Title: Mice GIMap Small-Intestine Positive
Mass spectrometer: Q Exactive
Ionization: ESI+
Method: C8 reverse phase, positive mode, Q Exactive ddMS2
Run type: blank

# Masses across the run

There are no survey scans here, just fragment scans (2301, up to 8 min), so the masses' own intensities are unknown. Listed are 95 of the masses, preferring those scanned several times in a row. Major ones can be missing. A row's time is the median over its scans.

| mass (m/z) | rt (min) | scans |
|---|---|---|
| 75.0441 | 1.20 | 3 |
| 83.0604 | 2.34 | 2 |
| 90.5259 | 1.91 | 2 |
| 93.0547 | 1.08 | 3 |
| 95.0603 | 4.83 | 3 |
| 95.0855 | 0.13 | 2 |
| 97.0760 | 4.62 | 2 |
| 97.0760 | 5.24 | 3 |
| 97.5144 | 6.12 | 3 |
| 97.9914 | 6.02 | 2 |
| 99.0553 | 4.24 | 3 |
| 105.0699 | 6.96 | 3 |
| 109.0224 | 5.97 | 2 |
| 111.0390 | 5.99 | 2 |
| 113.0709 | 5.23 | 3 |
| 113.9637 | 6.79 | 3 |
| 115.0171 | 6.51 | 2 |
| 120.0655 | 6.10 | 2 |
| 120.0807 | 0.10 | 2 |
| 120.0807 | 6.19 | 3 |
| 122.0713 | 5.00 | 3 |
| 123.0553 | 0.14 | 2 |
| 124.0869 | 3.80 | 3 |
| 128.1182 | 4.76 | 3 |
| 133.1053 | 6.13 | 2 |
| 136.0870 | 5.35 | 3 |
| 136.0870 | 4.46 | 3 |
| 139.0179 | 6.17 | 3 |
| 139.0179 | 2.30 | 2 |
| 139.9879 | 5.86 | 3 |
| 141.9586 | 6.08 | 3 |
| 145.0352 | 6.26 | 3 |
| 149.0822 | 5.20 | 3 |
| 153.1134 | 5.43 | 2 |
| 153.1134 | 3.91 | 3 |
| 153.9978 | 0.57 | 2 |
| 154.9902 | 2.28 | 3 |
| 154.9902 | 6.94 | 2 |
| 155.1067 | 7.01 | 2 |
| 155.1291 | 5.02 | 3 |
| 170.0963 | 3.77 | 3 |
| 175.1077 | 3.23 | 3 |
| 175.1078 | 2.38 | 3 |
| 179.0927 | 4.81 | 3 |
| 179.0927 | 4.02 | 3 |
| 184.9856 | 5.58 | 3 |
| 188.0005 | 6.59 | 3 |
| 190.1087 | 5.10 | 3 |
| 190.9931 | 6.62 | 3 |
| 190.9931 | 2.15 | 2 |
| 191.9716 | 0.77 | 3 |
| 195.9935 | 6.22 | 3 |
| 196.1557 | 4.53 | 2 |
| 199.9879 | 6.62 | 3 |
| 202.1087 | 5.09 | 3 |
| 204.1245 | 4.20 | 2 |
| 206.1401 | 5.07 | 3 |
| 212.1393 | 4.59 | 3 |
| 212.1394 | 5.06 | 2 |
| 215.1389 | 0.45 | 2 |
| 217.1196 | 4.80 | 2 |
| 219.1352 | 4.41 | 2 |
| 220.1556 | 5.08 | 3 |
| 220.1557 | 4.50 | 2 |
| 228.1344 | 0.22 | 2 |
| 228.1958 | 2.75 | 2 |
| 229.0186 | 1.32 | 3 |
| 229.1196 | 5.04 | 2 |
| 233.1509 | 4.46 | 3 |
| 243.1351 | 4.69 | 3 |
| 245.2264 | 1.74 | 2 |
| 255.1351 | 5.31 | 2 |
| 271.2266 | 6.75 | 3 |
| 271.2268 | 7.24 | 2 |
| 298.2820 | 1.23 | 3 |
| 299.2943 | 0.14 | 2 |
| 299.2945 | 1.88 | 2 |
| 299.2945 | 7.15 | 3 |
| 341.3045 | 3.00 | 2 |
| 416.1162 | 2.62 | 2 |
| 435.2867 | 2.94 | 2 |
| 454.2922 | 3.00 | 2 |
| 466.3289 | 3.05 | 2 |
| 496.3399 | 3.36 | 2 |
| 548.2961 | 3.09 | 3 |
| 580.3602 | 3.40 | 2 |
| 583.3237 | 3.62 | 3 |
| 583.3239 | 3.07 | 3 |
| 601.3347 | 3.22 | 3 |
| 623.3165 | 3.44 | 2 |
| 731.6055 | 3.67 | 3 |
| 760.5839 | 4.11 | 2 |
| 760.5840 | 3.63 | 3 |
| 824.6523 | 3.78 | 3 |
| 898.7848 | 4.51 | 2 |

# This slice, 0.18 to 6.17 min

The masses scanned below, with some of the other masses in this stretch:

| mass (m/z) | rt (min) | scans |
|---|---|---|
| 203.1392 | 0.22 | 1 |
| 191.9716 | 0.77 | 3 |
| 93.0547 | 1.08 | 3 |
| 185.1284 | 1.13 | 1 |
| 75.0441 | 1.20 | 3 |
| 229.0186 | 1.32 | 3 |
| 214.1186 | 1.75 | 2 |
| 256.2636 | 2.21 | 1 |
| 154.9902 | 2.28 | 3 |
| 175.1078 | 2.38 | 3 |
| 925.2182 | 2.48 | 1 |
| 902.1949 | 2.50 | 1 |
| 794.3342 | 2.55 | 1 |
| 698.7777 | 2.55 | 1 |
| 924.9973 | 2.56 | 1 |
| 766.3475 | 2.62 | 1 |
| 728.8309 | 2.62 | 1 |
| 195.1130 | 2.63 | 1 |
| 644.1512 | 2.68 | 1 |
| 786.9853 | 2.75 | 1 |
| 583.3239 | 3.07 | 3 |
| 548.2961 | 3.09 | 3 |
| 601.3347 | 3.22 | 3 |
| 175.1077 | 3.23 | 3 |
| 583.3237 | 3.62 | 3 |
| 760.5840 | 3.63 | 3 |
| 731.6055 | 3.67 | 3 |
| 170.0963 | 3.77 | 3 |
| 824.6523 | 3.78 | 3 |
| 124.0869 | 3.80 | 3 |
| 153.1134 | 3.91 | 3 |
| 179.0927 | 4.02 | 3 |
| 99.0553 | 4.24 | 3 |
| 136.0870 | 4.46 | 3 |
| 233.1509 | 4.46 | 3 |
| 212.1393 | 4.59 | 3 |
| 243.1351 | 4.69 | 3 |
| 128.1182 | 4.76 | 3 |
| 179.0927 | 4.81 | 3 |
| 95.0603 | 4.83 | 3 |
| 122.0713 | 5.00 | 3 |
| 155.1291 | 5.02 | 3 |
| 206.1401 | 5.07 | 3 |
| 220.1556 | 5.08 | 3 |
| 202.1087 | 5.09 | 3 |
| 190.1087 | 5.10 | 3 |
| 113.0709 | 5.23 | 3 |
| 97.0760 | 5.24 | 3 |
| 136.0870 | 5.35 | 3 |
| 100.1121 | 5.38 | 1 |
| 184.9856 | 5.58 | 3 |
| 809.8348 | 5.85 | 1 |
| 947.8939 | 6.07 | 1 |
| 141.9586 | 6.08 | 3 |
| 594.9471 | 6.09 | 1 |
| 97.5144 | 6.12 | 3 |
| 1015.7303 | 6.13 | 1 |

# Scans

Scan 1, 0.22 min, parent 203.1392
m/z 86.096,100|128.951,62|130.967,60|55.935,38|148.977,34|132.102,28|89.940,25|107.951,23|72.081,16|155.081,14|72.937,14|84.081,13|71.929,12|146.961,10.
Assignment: Tentative composition C9H19N2O3+. Some main peaks are unassigned, so the spectrum may be mixed.

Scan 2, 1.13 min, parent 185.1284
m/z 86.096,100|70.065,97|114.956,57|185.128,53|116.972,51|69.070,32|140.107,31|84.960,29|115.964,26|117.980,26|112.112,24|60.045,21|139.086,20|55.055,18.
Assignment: Tentative composition C9H17N2O2+.
Chance of each structure for C9H16N2O2 [M+H]+:
  3-methyl-6-(2-methylpropyl)piperazine-2,5-dione, CC(C)CC1NC(=O)C(C)NC1=O, p=0.11
  3-[(2S)-Butan-2-yl]-6-methylpiperazine-2,5-dione, CCC(C)C1NC(=O)C(C)NC1=O, p=0.08
  none of these, p=0.81
Fragment ions:
  55.055 C4H7+
  60.045 C2H6NO+
  69.070 C5H9+
  70.065 C4H8N+
  86.096 C5H12N+ loss of C4H5NO2
  112.112 C7H14N+ loss of C2H3NO2
  139.086 C7H11N2O+ loss of C2H6O
  140.107 C8H14NO+ loss of CH3NO
  185.128 C9H17N2O2+ precursor

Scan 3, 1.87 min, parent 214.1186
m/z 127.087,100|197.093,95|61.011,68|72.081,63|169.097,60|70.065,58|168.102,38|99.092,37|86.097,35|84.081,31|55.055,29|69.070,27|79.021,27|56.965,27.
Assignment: Composition C9H16N3O3+; not identified further. This scan alone may not settle the call.
Fragment ions:
  55.055 C4H7+
  69.070 C5H9+
  70.065 C4H8N+
  72.081 C4H10N+
  84.081 C5H10N+
  86.097 C5H12N+
  99.092 C5H11N2+
  127.087 C6H11N2O+ loss of C3H5NO2
  169.097 C8H13N2O2+ loss of CH3NO
  197.093 C9H13N2O3+ loss of NH3

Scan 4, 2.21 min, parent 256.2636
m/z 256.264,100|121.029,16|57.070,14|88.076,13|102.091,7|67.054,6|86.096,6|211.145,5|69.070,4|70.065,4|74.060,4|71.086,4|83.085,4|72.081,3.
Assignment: Composition C16H34NO+; not identified further. Likely class: Fatty Acyls.
Fragment ions:
  57.070 C4H9+
  67.054 C5H7+
  69.070 C5H9+
  70.065 C4H8N+
  71.086 C5H11+
  72.081 C4H10N+
  74.060 C3H8NO+
  83.085 C6H11+
  86.096 C5H12N+
  88.076 C4H10NO+
  102.091 C5H12NO+
  256.264 C16H34NO+ precursor

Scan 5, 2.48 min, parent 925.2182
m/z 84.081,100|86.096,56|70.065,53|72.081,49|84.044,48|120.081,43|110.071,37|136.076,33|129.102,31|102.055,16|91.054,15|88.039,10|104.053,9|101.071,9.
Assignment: Small ions: 136.076 C8H10NO+, 129.102 C6H13N2O+, 120.081 C8H10N+, 110.071 C5H8N3+, 102.055 C4H8NO2+, 101.071 C4H9N2O+, 91.054 C7H7+, 88.039 C3H6NO2+, 86.096 C5H12N+, 84.081 C5H10N+, 84.044 C4H6NO+, 72.081 C4H10N+, 70.065 C4H8N+. Often a marker: 136.076 (tyrosine immonium), 120.081 (phenylalanine immonium), 110.071 (histidine immonium); isomers are possible. Formula: undetermined. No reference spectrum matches.

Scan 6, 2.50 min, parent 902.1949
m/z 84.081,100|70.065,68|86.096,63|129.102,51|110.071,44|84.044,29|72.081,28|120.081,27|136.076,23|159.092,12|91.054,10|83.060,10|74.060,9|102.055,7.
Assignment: Small ions: 159.092 C10H11N2+, 136.076 C8H10NO+, 129.102 C6H13N2O+, 120.081 C8H10N+, 110.071 C5H8N3+, 102.055 C4H8NO2+, 91.054 C7H7+, 86.096 C5H12N+, 84.081 C5H10N+, 84.044 C4H6NO+, 83.060 C4H7N2+, 74.060 C3H8NO+, 72.081 C4H10N+, 70.065 C4H8N+. Often a marker: 136.076 (tyrosine immonium), 120.081 (phenylalanine immonium), 110.071 (histidine immonium); isomers are possible. Formula: undetermined. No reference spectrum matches.

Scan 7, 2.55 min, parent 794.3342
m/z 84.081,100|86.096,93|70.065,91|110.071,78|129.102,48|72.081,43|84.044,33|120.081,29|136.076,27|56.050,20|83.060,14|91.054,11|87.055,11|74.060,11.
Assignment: Small ions: 136.076 C8H10NO+, 129.102 C6H13N2O+, 120.081 C8H10N+, 110.071 C5H8N3+, 91.054 C7H7+, 87.055 C3H7N2O+, 86.096 C5H12N+, 84.081 C5H10N+, 84.044 C4H6NO+, 83.060 C4H7N2+, 74.060 C3H8NO+, 72.081 C4H10N+, 70.065 C4H8N+, 56.050 C3H6N+. Often a marker: 136.076 (tyrosine immonium), 120.081 (phenylalanine immonium), 110.071 (histidine immonium); isomers are possible. Formula: undetermined. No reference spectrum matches.

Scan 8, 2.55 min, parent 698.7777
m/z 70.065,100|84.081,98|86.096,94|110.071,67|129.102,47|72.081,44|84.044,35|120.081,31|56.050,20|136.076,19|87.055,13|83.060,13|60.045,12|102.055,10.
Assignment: Small ions: 136.076 C8H10NO+, 129.102 C6H13N2O+, 120.081 C8H10N+, 110.071 C5H8N3+, 102.055 C4H8NO2+, 87.055 C3H7N2O+, 86.096 C5H12N+, 84.081 C5H10N+, 84.044 C4H6NO+, 83.060 C4H7N2+, 72.081 C4H10N+, 70.065 C4H8N+, 60.045 C2H6NO+, 56.050 C3H6N+. Often a marker: 136.076 (tyrosine immonium), 120.081 (phenylalanine immonium), 110.071 (histidine immonium); isomers are possible. Formula: undetermined. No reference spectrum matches.

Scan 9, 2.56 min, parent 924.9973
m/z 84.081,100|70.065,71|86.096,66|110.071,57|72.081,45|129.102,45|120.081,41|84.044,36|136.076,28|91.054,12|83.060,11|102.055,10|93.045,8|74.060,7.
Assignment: Small ions: 136.076 C8H10NO+, 129.102 C6H13N2O+, 120.081 C8H10N+, 110.071 C5H8N3+, 102.055 C4H8NO2+, 93.045 C5H5N2+, 91.054 C7H7+, 86.096 C5H12N+, 84.081 C5H10N+, 84.044 C4H6NO+, 83.060 C4H7N2+, 74.060 C3H8NO+, 72.081 C4H10N+, 70.065 C4H8N+. Often a marker: 136.076 (tyrosine immonium), 120.081 (phenylalanine immonium), 110.071 (histidine immonium); isomers are possible. Formula: undetermined. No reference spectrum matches.

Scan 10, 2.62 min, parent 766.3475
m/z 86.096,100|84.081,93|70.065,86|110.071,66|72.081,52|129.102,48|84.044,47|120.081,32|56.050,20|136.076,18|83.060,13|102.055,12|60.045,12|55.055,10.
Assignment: Small ions: 136.076 C8H10NO+, 129.102 C6H13N2O+, 120.081 C8H10N+, 110.071 C5H8N3+, 102.055 C4H8NO2+, 86.096 C5H12N+, 84.081 C5H10N+, 84.044 C4H6NO+, 83.060 C4H7N2+, 72.081 C4H10N+, 70.065 C4H8N+, 60.045 C2H6NO+, 56.050 C3H6N+, 55.055 C4H7+. Often a marker: 136.076 (tyrosine immonium), 120.081 (phenylalanine immonium), 110.071 (histidine immonium); isomers are possible. Formula: undetermined. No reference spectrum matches.

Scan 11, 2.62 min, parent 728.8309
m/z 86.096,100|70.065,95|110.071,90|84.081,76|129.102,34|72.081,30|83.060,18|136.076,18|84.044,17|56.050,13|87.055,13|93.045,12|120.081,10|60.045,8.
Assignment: Small ions: 136.076 C8H10NO+, 129.102 C6H13N2O+, 120.081 C8H10N+, 110.071 C5H8N3+, 93.045 C5H5N2+, 87.055 C3H7N2O+, 86.096 C5H12N+, 84.081 C5H10N+, 84.044 C4H6NO+, 83.060 C4H7N2+, 72.081 C4H10N+, 70.065 C4H8N+, 60.045 C2H6NO+, 56.050 C3H6N+. Often a marker: 136.076 (tyrosine immonium), 110.071 (histidine immonium), 86.096 (leucine or isoleucine immonium); isomers are possible. Formula: undetermined. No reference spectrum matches.

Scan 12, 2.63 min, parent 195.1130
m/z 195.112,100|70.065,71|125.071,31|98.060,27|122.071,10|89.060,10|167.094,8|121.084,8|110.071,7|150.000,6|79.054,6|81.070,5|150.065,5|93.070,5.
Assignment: Likely formula C10H14N2O2 ([M+H]+, ion C10H15N2O2+).
Chance of each structure for C10H14N2O2 [M+H]+:
  O=C1C2CCCN2C(=O)C2CCCN12, p=0.45
  C=CCC1NC(=O)C2CCCN2C1=O, p=0.06
  3,6-bis(prop-2-enyl)piperazine-2,5-dione, C=CCC1NC(=O)C(CC=C)NC1=O, p=0.04
  none of these, p=0.45
Fragment ions:
  70.065 C4H8N+
  79.054 C6H7+
  81.070 C6H9+
  93.070 C7H9+
  98.060 C5H8NO+ loss of C5H7NO
  125.071 C6H9N2O+ loss of C4H6O
  167.094 C9H13NO2+•
  195.112 C10H15N2O2+ precursor

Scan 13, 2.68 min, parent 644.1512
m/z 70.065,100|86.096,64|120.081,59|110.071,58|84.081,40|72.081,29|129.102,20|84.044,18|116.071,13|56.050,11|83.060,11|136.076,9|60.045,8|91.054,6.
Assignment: Small ions: 136.076 C8H10NO+, 129.102 C6H13N2O+, 120.081 C8H10N+, 116.071 C5H10NO2+, 110.071 C5H8N3+, 91.054 C7H7+, 86.096 C5H12N+, 84.081 C5H10N+, 84.044 C4H6NO+, 83.060 C4H7N2+, 72.081 C4H10N+, 70.065 C4H8N+, 60.045 C2H6NO+, 56.050 C3H6N+. Often a marker: 120.081 (phenylalanine immonium), 110.071 (histidine immonium), 86.096 (leucine or isoleucine immonium); isomers are possible. Formula: undetermined. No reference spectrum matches.

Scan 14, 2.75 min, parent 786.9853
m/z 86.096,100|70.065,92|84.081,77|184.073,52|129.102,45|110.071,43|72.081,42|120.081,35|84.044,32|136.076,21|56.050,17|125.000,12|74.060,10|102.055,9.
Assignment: Small ions: 136.076 C8H10NO+, 129.102 C6H13N2O+, 120.081 C8H10N+, 110.071 C5H8N3+, 102.055 C4H8NO2+, 86.096 C5H12N+, 84.081 C5H10N+, 84.044 C4H6NO+, 74.060 C3H8NO+, 72.081 C4H10N+, 70.065 C4H8N+, 56.050 C3H6N+. Often a marker: 136.076 (tyrosine immonium), 120.081 (phenylalanine immonium), 110.071 (histidine immonium); isomers are possible. Formula: undetermined. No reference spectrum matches.

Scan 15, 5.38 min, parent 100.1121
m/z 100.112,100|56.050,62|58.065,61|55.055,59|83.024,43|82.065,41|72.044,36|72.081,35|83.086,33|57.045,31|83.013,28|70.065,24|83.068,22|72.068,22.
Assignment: Likely formula C6H13N ([M+H]+, ion C6H14N+).

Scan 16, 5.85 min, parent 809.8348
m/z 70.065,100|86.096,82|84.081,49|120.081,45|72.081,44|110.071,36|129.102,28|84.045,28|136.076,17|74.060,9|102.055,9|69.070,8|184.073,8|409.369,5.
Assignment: Small ions: 136.076 C8H10NO+, 129.102 C6H13N2O+, 120.081 C8H10N+, 110.071 C5H8N3+, 102.055 C4H8NO2+, 86.096 C5H12N+, 84.081 C5H10N+, 84.045 C4H6NO+, 74.060 C3H8NO+, 72.081 C4H10N+, 70.065 C4H8N+, 69.070 C5H9+. Often a marker: 136.076 (tyrosine immonium), 120.081 (phenylalanine immonium), 110.071 (histidine immonium); isomers are possible. Formula: undetermined. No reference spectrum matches.

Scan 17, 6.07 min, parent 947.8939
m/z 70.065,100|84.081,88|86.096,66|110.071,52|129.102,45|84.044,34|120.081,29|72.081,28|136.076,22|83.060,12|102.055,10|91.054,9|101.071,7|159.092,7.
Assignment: Small ions: 159.092 C10H11N2+, 136.076 C8H10NO+, 129.102 C6H13N2O+, 120.081 C8H10N+, 110.071 C5H8N3+, 102.055 C4H8NO2+, 101.071 C4H9N2O+, 91.054 C7H7+, 86.096 C5H12N+, 84.081 C5H10N+, 84.044 C4H6NO+, 83.060 C4H7N2+, 72.081 C4H10N+, 70.065 C4H8N+. Often a marker: 136.076 (tyrosine immonium), 120.081 (phenylalanine immonium), 110.071 (histidine immonium); isomers are possible. Formula: undetermined. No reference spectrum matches.

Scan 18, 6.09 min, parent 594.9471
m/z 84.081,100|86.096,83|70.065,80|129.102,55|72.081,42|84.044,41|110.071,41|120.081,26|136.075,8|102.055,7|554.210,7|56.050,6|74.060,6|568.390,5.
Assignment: Small ions: 136.075 C8H10NO+, 129.102 C6H13N2O+, 120.081 C8H10N+, 110.071 C5H8N3+, 102.055 C4H8NO2+, 86.096 C5H12N+, 84.081 C5H10N+, 84.044 C4H6NO+, 74.060 C3H8NO+, 72.081 C4H10N+, 70.065 C4H8N+, 56.050 C3H6N+. Often a marker: 120.081 (phenylalanine immonium), 110.071 (histidine immonium), 86.096 (leucine or isoleucine immonium); isomers are possible. Formula: undetermined. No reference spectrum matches.

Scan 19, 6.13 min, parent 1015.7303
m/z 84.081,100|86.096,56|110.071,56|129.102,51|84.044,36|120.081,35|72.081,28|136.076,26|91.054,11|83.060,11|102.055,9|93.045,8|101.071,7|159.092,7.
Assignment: Small ions: 159.092 C10H11N2+, 136.076 C8H10NO+, 129.102 C6H13N2O+, 120.081 C8H10N+, 110.071 C5H8N3+, 102.055 C4H8NO2+, 101.071 C4H9N2O+, 93.045 C5H5N2+, 91.054 C7H7+, 86.096 C5H12N+, 84.081 C5H10N+, 84.044 C4H6NO+, 83.060 C4H7N2+, 72.081 C4H10N+. Often a marker: 136.076 (tyrosine immonium), 120.081 (phenylalanine immonium), 110.071 (histidine immonium); isomers are possible. Formula: undetermined. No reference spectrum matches.

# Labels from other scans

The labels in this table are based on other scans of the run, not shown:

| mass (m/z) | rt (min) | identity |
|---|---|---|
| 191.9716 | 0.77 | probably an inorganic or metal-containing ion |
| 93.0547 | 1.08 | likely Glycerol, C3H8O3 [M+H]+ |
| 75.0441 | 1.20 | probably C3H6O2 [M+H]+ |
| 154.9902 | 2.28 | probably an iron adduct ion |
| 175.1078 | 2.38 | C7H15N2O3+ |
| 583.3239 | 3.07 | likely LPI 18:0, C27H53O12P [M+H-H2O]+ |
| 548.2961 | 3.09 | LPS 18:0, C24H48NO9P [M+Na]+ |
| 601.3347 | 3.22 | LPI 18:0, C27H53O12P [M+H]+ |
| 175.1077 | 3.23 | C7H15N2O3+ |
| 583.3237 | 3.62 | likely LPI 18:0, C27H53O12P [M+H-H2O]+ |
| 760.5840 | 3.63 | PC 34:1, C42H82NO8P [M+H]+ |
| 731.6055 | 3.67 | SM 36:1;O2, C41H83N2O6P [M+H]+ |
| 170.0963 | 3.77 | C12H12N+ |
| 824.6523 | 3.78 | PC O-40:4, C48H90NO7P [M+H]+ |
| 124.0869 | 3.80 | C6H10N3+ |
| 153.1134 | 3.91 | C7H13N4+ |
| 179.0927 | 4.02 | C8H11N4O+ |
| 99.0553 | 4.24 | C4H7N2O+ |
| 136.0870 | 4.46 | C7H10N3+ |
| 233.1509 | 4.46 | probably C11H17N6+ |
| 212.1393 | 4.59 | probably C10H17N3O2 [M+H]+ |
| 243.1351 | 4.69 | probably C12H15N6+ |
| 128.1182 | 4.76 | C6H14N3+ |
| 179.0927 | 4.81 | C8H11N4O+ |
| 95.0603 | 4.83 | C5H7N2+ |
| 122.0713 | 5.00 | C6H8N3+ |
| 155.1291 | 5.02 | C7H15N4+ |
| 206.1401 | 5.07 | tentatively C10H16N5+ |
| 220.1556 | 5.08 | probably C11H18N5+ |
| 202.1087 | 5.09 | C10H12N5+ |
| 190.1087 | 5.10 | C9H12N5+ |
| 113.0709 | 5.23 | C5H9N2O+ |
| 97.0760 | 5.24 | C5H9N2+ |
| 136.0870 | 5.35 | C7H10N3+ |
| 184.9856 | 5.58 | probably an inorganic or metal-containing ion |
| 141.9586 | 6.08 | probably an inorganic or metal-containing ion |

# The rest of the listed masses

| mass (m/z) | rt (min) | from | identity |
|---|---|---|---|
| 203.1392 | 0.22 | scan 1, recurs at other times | tentatively C9H19N2O3+ (the spectrum may be mixed) (perhaps background, or a peak's tail) |
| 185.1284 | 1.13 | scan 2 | tentatively C9H17N2O2+ |
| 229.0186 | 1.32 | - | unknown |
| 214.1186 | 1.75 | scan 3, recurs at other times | probably C9H16N3O3+ (perhaps background, or a peak's tail) |
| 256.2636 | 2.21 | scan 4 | C16H34NO+ |
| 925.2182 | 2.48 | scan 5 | unknown |
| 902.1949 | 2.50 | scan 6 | unknown |
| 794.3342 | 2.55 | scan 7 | unknown |
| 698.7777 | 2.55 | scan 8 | unknown |
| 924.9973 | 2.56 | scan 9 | unknown |
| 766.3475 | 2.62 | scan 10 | unknown |
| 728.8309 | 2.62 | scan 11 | unknown |
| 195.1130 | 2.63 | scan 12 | probably C10H14N2O2 [M+H]+ |
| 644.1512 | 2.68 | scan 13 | unknown |
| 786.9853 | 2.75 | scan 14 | unknown |
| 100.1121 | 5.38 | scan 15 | probably C6H13N [M+H]+ |
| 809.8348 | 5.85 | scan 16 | unknown |
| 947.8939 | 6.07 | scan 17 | unknown |
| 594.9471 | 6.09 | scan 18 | unknown |
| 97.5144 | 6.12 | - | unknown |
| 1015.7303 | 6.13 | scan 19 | unknown |